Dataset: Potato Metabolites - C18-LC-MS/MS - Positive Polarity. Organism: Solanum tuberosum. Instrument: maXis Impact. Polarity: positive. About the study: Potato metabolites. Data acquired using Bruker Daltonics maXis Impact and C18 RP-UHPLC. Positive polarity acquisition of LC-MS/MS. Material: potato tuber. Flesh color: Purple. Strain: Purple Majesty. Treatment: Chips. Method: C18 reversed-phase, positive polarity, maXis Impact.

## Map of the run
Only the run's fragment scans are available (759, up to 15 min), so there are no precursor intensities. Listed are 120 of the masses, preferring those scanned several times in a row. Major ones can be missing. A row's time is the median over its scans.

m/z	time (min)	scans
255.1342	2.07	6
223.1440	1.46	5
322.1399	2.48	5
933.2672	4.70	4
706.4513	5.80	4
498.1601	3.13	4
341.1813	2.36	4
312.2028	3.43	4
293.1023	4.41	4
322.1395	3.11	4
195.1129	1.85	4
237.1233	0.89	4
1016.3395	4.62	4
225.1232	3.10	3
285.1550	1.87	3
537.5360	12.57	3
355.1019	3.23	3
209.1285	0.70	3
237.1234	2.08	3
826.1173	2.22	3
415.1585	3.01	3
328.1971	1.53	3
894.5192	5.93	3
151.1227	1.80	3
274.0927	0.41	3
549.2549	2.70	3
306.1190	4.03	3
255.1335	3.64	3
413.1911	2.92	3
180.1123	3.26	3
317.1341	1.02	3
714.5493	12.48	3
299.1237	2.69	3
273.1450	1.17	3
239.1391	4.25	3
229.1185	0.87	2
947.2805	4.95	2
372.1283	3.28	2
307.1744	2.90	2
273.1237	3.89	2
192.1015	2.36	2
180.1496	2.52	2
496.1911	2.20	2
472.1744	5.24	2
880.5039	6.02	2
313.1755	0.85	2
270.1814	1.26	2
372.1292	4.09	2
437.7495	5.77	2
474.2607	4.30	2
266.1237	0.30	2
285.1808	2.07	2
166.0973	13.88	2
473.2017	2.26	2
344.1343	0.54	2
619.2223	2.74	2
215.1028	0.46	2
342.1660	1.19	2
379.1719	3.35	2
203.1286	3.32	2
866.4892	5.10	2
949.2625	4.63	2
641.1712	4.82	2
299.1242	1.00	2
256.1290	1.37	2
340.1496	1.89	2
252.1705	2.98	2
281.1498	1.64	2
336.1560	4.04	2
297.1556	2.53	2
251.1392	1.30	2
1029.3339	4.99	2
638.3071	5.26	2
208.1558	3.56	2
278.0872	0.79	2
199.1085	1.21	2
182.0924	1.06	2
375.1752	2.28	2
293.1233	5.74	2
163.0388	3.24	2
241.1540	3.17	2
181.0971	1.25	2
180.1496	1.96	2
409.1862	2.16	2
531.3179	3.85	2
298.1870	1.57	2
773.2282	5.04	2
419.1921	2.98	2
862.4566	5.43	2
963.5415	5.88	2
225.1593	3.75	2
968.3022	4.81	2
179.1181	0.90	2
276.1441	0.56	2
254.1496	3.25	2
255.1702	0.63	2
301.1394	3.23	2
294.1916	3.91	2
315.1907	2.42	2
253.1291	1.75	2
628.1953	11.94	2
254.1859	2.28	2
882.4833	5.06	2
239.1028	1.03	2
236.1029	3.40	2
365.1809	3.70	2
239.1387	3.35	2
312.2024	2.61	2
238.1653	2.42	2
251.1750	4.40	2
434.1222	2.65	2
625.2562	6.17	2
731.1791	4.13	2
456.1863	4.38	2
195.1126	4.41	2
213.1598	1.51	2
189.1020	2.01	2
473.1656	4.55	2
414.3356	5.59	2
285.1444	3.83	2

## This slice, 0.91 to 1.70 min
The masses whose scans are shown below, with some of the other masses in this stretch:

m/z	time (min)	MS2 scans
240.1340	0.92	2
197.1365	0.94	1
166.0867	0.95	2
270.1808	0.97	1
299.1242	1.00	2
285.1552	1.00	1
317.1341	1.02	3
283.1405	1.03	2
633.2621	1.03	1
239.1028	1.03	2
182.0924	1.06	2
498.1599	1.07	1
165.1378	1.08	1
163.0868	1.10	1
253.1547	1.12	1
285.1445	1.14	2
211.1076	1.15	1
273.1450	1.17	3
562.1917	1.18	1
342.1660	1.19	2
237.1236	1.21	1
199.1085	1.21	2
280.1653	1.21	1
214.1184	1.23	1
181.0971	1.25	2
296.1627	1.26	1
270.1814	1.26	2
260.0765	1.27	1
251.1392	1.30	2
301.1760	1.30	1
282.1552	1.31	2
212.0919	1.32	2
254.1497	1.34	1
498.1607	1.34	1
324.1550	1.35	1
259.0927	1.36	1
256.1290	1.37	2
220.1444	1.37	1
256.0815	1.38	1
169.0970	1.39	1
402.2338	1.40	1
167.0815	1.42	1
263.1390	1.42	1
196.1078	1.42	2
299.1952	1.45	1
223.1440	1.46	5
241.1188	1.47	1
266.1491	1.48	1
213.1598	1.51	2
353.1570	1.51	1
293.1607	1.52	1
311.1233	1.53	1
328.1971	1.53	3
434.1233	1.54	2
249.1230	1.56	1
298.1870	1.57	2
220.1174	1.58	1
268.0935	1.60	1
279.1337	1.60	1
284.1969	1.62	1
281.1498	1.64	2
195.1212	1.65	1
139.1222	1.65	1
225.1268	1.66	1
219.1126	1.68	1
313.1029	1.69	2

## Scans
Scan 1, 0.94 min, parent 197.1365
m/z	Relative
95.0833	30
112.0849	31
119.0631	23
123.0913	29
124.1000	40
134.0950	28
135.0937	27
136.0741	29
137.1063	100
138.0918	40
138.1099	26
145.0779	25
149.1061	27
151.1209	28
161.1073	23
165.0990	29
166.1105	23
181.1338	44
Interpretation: Unassigned.

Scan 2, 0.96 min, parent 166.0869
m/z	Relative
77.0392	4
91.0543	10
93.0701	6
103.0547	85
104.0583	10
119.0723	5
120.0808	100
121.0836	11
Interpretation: Level 2: Phenylalanine | C9H11NO2 | [M+H]+ | NC(Cc1ccccc1)C(=O)O.
Peak assignments: 91.0543 C7H7+ benzyl/tropylium | 93.0701 C7H9+ (piece *Cc1ccccc1) | 103.0547 C8H7+ | 120.0808 C8H10N+ phenylalanine immonium

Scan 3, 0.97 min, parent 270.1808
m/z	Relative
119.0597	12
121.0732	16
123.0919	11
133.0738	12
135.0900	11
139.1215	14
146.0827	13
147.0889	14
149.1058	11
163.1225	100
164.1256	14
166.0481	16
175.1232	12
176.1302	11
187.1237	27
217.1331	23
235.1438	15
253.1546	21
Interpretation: Formula C13H23N3O3 ([M+H]+), rings plus double bonds: 4. No structure assigned.
Peak assignments: 119.0597 C7H7N2+ | 123.0919 C7H11N2+ | 146.0827 C9H10N2+• | 163.1225 C10H15N2+ | 175.1232 C11H15N2+ | 176.1302 C11H16N2+• | 187.1237 C12H15N2+ | 217.1331 C13H17N2O+ | 235.1438 C13H19N2O2+ | 253.1546 C13H21N2O3+

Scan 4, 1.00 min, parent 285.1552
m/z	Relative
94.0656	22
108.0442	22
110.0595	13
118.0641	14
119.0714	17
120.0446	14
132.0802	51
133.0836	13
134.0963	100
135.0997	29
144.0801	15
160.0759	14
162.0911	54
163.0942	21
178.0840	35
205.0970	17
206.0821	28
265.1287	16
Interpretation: Candidate ion formulas, none certain: C12H21N4O4+ 0.33. Small ions: 134.0963 C9H12N+, 132.0802 C9H10N+, 94.0656 C6H8N+.

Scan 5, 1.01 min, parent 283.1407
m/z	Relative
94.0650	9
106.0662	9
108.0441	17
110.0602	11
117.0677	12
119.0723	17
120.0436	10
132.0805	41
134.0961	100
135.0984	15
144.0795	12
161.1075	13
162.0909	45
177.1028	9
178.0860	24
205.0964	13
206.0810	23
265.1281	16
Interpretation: C12H19N4O4+; most likely C12H18N4O4 as [M+H]+. No structure assigned. Class: Carboxylic acids and derivatives.
Peak assignments: 94.0650 C6H8N+ | 106.0662 C7H8N+ | 108.0441 C6H6NO+ | 110.0602 C6H8NO+ | 119.0723 C8H9N+• | 120.0436 C7H6NO+ | 132.0805 C9H10N+ | 134.0961 C9H12N+ | 144.0795 C10H10N+ | 161.1075 C10H13N2+ | 162.0909 C10H12NO+ | 177.1028 C10H13N2O+ | 178.0860 C10H12NO2+ | 205.0964 C11H13N2O2+ | 206.0810 C11H12NO3+ | 265.1281 C12H17N4O3+

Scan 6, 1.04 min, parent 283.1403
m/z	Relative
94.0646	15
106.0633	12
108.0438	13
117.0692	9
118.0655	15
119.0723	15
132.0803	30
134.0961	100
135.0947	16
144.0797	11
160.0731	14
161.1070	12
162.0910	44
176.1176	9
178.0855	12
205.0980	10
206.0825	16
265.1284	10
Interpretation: C12H19N4O4+; most likely C12H18N4O4 as [M+H]+. No structure assigned.
Peak assignments: 94.0646 C6H8N+ | 108.0438 C6H6NO+ | 117.0692 C9H9+ | 118.0655 C8H8N+ | 119.0723 C8H9N+• | 132.0803 C9H10N+ | 134.0961 C9H12N+ | 144.0797 C10H10N+ | 161.1070 C10H13N2+ | 162.0910 C10H12NO+ | 176.1176 C10H14N3+ | 178.0855 C10H12NO2+ | 205.0980 C11H13N2O2+ | 206.0825 C11H12NO3+ | 265.1284 C12H17N4O3+

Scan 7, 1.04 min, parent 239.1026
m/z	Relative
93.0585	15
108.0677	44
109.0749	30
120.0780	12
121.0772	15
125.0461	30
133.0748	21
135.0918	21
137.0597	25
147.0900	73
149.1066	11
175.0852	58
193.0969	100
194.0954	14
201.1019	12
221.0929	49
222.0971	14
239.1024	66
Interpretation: The ion is C11H15N2O4+. Class: Carboxylic acids and derivatives.
Peak assignments: 108.0677 C6H8N2+• | 109.0749 C6H9N2+ | 121.0772 C7H9N2+ | 125.0461 C6H7NO2+• | 133.0748 C8H9N2+ | 135.0918 C8H11N2+ | 137.0597 C8H9O2+ | 149.1066 C9H13N2+ | 175.0852 C10H11N2O+ | 193.0969 C10H13N2O2+ | 221.0929 C11H13N2O3+ | 239.1024 precursor

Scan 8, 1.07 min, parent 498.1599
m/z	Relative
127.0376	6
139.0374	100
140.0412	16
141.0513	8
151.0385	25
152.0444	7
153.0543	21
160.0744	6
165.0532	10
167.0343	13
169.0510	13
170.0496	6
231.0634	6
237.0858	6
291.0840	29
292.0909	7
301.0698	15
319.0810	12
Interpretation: C22H28NO12+; most likely C22H24O12 as [M+NH4]+. No structure assigned.
Peak assignments: 151.0385 C8H7O3+ | 153.0543 C8H9O3+ | 160.0744 C10H10NO+ | 165.0532 C9H9O3+ | 167.0343 C8H7O4+ | 169.0510 C11H7NO+• | 231.0634 C13H11O4+ | 291.0840 C15H15O6+ | 301.0698 C16H13O6+ | 319.0810 C16H15O7+

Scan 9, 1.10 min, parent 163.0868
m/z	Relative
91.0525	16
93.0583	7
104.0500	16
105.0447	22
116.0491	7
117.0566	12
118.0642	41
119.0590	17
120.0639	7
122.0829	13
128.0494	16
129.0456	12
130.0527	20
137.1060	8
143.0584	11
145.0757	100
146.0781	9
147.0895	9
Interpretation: The ion is C9H11N2O+.
Peak assignments: 104.0500 C7H6N+ | 105.0447 C6H5N2+ | 116.0491 C8H6N+ | 117.0566 C8H7N+• | 118.0642 C8H8N+ | 122.0829 C7H10N2+• | 128.0494 C9H6N+ | 129.0456 C8H5N2+ | 130.0527 C8H6N2+• | 145.0757 C9H9N2+

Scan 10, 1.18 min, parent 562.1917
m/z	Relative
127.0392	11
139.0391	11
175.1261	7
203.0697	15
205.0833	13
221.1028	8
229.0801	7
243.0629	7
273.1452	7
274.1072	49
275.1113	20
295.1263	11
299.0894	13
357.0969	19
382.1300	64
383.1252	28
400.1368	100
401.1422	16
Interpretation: Ion formula probably C27H32NO12+.
Peak assignments: 127.0392 C6H7O3+ | 139.0391 C7H7O3+ | 203.0697 C12H11O3+ | 221.1028 C9H17O6+ | 274.1072 C15H16NO4+ | 299.0894 C17H15O5+ | 357.0969 C19H17O7+ | 382.1300 C21H20NO6+ | 383.1252 C25H19O4+ | 400.1368 C21H22NO7+

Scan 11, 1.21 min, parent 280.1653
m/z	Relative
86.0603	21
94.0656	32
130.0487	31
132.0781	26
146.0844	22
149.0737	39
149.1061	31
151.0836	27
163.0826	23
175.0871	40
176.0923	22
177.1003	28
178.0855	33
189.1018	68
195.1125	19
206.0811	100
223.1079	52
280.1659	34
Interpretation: C14H22N3O3+; most likely C14H21N3O3 as [M+H]+. No structure assigned.
Peak assignments: 86.0603 C4H8NO+ | 94.0656 C6H8N+ | 130.0487 C5H8NO3+ | 146.0844 C9H10N2+• | 149.1061 C9H13N2+ | 175.0871 C10H11N2O+ | 178.0855 C10H12NO2+ | 189.1018 C11H13N2O+ | 195.1125 C10H15N2O2+ | 206.0811 C11H12NO3+ | 223.1079 C11H15N2O3+ | 280.1659 precursor

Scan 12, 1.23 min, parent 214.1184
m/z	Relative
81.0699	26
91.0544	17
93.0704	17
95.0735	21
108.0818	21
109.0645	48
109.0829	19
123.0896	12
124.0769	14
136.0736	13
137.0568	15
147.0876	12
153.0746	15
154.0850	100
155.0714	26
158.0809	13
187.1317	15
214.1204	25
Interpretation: Ion formula probably C9H16N3O3+.
Peak assignments: 81.0699 C6H9+ | 91.0544 C7H7+ | 93.0704 C7H9+ | 108.0818 C7H10N+ | 109.0645 C7H9O+ | 154.0850 C8H12NO2+ | 155.0714 C8H11O3+ | 158.0809 C7H12NO3+ | 214.1204 precursor

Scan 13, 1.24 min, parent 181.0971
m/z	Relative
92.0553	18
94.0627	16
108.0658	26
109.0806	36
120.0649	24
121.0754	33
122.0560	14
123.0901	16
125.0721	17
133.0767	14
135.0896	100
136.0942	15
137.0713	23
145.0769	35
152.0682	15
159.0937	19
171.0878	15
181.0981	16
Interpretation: The ion is C9H13N2O2+. Much of the strong signal is not assigned to this ion.

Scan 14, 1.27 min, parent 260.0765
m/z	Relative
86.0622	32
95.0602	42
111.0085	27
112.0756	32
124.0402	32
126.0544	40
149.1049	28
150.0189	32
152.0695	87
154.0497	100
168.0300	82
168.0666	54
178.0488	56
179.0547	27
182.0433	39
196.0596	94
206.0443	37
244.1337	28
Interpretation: Ion formula probably C10H14NO7+.
Peak assignments: 111.0085 C5H3O3+ | 112.0756 C6H10NO+ | 124.0402 C6H6NO2+ | 126.0544 C6H8NO2+ | 150.0189 C7H4NO3+ | 152.0695 C8H10NO2+ | 154.0497 C7H8NO3+ | 168.0300 C7H6NO4+ | 168.0666 C8H10NO3+ | 178.0488 C9H8NO3+ | 182.0433 C8H8NO4+ | 196.0596 C9H10NO4+ | 206.0443 C10H8NO4+

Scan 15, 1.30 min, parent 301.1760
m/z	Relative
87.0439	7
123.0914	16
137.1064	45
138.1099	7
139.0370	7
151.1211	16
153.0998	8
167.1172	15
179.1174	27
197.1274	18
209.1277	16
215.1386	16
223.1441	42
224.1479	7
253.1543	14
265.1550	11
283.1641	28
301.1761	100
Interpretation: C14H25N2O5+ fits the precursor's mass; [M+H]+ of C14H24N2O5. Structure not assigned.
Peak assignments: 87.0439 C4H7O2+ | 123.0914 C7H11N2+ | 137.1064 C8H13N2+ | 167.1172 C9H15N2O+ | 179.1174 C10H15N2O+ | 197.1274 C10H17N2O2+ | 209.1277 C11H17N2O2+ | 215.1386 C10H19N2O3+ | 223.1441 C12H19N2O2+ | 253.1543 C13H21N2O3+ | 265.1550 C14H21N2O3+ | 283.1641 C14H23N2O4+ | 301.1761 precursor

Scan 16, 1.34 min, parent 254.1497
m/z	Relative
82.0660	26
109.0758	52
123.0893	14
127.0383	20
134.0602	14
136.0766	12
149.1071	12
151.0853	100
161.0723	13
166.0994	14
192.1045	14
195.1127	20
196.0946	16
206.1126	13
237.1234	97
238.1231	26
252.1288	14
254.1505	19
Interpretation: The ion is C12H20N3O3+.
Peak assignments: 82.0660 C5H8N+ | 109.0758 C6H9N2+ | 127.0383 C6H7O3+ | 134.0602 C8H8NO+ | 136.0766 C8H10NO+ | 149.1071 C9H13N2+ | 151.0853 C8H11N2O+ | 166.0994 C10H14O2+• | 195.1127 C10H15N2O2+ | 237.1234 C12H17N2O3+ | 254.1505 precursor

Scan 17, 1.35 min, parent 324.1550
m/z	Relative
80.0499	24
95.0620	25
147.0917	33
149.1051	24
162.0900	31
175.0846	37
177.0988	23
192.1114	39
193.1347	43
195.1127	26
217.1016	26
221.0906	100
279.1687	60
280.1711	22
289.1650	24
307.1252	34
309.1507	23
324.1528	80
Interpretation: Losses from the precursor: C5H7NO3 to 195.1127, C5H8O4 to 192.1114. Small ions: 80.0499 C5H6N+.

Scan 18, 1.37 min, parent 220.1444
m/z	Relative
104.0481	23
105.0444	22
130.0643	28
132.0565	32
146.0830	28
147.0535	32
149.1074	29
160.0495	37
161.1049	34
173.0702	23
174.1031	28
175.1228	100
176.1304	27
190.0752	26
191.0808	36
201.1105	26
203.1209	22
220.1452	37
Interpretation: C12H18N3O+; most likely C12H17N3O as [M+H]+. No structure assigned.

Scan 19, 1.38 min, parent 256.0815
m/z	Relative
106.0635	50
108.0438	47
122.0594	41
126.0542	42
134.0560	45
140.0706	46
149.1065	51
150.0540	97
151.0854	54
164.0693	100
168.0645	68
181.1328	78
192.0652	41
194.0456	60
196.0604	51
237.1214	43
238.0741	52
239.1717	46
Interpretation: The ion is C11H14NO6+.
Peak assignments: 108.0438 C6H6NO+ | 122.0594 C7H8NO+ | 126.0542 C6H8NO2+ | 140.0706 C7H10NO2+ | 150.0540 C8H8NO2+ | 164.0693 C9H10NO2+ | 168.0645 C8H10NO3+ | 192.0652 C10H10NO3+ | 194.0456 C9H8NO4+ | 196.0604 C9H10NO4+

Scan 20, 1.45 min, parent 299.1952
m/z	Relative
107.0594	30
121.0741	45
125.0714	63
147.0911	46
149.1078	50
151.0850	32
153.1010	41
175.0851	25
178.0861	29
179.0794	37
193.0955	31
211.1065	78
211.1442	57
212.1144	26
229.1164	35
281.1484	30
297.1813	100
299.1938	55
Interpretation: Candidate ion formulas, none certain: C15H27N2O4+ 0.18. Small ions: 125.0714 C6H9N2O+.

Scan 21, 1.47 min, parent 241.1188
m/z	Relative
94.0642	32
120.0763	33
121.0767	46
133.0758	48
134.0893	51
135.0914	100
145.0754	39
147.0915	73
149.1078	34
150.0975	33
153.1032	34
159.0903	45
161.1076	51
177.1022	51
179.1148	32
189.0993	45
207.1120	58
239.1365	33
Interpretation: Ion formula probably C11H17N2O4+. A better scan would help confirm this.
Peak assignments: 94.0642 C6H8N+ | 121.0767 C7H9N2+ | 133.0758 C8H9N2+ | 135.0914 C8H11N2+ | 145.0754 C9H9N2+ | 147.0915 C9H11N2+ | 149.1078 C9H13N2+ | 153.1032 C8H13N2O+ | 161.1076 C10H13N2+ | 177.1022 C10H13N2O+

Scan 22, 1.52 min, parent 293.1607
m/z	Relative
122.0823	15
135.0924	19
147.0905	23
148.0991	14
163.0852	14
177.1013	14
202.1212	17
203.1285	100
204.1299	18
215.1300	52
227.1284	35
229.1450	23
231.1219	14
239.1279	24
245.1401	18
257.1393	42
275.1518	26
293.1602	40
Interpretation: C14H21N4O3+; most likely C14H20N4O3 as [M+H]+. No structure assigned.
Peak assignments: 122.0823 C4H12NO3+ | 135.0924 C8H11N2+ | 147.0905 C9H11N2+ | 148.0991 C9H12N2+• | 163.0852 C9H11N2O+ | 177.1013 C10H13N2O+ | 203.1285 C11H15N4+ | 215.1300 C12H15N4+ | 227.1284 C13H15N4+ | 229.1450 C13H17N4+ | 239.1279 C14H15N4+ | 245.1401 C13H17N4O+ | 257.1393 C14H17N4O+ | 275.1518 C14H19N4O2+ | 293.1602 precursor

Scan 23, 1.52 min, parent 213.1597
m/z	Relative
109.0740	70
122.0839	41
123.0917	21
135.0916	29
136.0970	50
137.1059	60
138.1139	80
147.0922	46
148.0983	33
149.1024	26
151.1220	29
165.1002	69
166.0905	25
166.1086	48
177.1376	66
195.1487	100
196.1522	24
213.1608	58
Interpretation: Ion formula probably C11H21N2O2+. The call may need more than this one scan.

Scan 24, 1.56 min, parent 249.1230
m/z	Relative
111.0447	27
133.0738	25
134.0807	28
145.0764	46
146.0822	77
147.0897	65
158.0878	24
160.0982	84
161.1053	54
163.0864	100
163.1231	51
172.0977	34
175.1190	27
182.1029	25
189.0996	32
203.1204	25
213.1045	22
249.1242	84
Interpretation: Ion formula probably C13H17N2O3+.
Peak assignments: 111.0447 C6H7O2+ | 134.0807 C5H12NO3+ | 145.0764 C9H9N2+ | 146.0822 C6H12NO3+ | 160.0982 C10H12N2+• | 163.0864 C9H11N2O+ | 163.1231 C10H15N2+ | 172.0977 C8H14NO3+ | 249.1242 precursor

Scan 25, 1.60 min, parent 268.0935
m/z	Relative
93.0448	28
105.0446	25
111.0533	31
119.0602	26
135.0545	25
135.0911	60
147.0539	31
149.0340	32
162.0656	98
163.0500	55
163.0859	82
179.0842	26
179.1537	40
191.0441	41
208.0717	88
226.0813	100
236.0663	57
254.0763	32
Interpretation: Candidate ion formulas, none certain: C11H14N3O5+ 0.11. Losses from the precursor: CH4O to 236.0663, C2H4O2 to 208.0717. Small ions: 135.0911 C8H11N2+, 119.0602 C7H7N2+, 105.0446 C6H5N2+.

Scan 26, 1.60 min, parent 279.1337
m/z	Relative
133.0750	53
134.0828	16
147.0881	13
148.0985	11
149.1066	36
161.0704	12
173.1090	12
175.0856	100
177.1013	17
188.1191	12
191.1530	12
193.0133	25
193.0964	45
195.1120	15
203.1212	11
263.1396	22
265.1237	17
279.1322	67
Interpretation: Ion formula probably C14H19N2O4+.
Peak assignments: 133.0750 C8H9N2+ | 134.0828 C8H10N2+• | 148.0985 C9H12N2+• | 149.1066 C9H13N2+ | 161.0704 C9H9N2O+ | 175.0856 C10H11N2O+ | 177.1013 C10H13N2O+ | 188.1191 C13H16O+• | 191.1530 C12H19N2+ | 193.0964 C10H13N2O2+ | 195.1120 C10H15N2O2+ | 279.1322 precursor

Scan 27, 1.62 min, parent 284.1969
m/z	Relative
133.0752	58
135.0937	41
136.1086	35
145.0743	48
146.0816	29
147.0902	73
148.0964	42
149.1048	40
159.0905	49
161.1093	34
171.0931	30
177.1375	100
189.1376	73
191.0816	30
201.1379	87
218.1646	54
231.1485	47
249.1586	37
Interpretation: C14H26N3O3+; most likely C14H25N3O3 as [M+H]+. No structure assigned. Class: Diazines.
Peak assignments: 133.0752 C8H9N2+ | 136.1086 C4H14N3O2+ | 146.0816 C6H12NO3+ | 148.0964 C6H14NO3+ | 177.1375 C11H17N2+ | 189.1376 C12H17N2+ | 201.1379 C13H17N2+ | 218.1646 C13H20N3+ | 231.1485 C14H19N2O+ | 249.1586 C14H21N2O2+

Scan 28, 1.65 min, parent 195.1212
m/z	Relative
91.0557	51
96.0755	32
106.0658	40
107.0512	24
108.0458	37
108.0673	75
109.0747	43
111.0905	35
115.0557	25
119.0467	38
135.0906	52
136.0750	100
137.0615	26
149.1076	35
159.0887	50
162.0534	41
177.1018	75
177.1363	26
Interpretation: No confident match or formula.

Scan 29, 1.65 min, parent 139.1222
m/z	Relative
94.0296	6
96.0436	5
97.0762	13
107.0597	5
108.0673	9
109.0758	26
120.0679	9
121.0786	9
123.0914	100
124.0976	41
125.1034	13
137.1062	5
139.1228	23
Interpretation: Losses from the precursor: C3H6 to 97.0762. Small ions: 123.0914 C7H11N2+, 109.0758 C6H9N2+, 97.0762 C5H9N2+.

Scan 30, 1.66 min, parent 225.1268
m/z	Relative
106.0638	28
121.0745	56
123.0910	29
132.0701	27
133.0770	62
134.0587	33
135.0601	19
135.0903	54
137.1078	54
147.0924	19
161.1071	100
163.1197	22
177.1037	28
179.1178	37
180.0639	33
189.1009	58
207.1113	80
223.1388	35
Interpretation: No confident match or formula.

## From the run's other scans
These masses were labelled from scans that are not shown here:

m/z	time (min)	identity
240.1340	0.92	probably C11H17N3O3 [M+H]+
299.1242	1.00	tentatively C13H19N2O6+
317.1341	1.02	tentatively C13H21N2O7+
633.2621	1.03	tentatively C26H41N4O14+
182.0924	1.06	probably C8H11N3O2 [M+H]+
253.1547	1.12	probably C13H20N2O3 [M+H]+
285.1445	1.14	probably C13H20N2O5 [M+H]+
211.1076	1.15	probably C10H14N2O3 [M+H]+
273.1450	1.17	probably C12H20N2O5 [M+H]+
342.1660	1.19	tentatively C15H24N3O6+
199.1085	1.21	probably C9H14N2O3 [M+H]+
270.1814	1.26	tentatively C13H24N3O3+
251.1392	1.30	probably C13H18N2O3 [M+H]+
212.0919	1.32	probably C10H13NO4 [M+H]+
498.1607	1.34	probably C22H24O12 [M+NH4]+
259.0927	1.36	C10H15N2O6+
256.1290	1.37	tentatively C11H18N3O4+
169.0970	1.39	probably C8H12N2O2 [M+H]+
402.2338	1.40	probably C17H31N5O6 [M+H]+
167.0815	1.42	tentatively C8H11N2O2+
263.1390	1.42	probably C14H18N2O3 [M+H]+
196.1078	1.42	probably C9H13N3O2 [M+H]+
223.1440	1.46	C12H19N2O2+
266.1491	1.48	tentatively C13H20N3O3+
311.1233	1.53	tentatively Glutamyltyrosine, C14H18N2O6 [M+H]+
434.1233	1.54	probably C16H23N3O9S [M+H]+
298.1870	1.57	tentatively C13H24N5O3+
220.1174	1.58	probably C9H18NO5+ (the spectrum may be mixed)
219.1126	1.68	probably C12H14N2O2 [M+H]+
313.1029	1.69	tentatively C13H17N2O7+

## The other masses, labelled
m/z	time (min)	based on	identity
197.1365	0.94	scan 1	unknown
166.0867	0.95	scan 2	putatively Phenylalanine, C9H11NO2 [M+H]+
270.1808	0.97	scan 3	probably C13H23N3O3 [M+H]+
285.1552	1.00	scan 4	unknown
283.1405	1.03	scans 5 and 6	probably C12H18N4O4 [M+H]+
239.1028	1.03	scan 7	C11H15N2O4+
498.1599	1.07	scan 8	probably C22H24O12 [M+NH4]+
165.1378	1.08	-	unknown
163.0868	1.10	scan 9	C9H11N2O+
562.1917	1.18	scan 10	tentatively C27H32NO12+
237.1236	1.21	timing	probably [M+H-2H2O]+ of the molecule that gives 273.1450 (C12H20N2O5)
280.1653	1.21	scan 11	probably C14H21N3O3 [M+H]+
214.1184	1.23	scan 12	tentatively C9H16N3O3+
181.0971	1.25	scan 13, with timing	probably [M+H-H2O]+ of the molecule that gives 199.1085 (C9H14N2O3)
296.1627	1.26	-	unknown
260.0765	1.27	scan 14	tentatively C10H14NO7+
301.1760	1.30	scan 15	probably C14H24N2O5 [M+H]+
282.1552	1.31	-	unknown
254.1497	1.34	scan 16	C12H20N3O3+
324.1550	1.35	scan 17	unknown
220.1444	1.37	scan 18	probably C12H17N3O [M+H]+
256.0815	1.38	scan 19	C11H14NO6+
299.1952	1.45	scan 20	unknown
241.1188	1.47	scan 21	tentatively C11H17N2O4+
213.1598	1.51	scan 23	tentatively C11H21N2O2+
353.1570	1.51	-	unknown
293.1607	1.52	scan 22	probably C14H20N4O3 [M+H]+
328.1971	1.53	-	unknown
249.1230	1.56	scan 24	tentatively C13H17N2O3+
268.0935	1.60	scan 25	unknown
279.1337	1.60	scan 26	tentatively C14H19N2O4+
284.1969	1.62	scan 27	probably C14H25N3O3 [M+H]+
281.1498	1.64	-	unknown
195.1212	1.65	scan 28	unknown
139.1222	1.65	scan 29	unknown
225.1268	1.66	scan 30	unknown

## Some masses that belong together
- At 1.17 min, 2 masses probably come from one molecule, C12H20N2O5: 273.1450 [M+H]+ and 237.1236 [M+H-2H2O]+.
- At 1.21 min, 2 masses probably come from one molecule, C9H14N2O3: 199.1085 [M+H]+ and 181.0971 [M+H-H2O]+.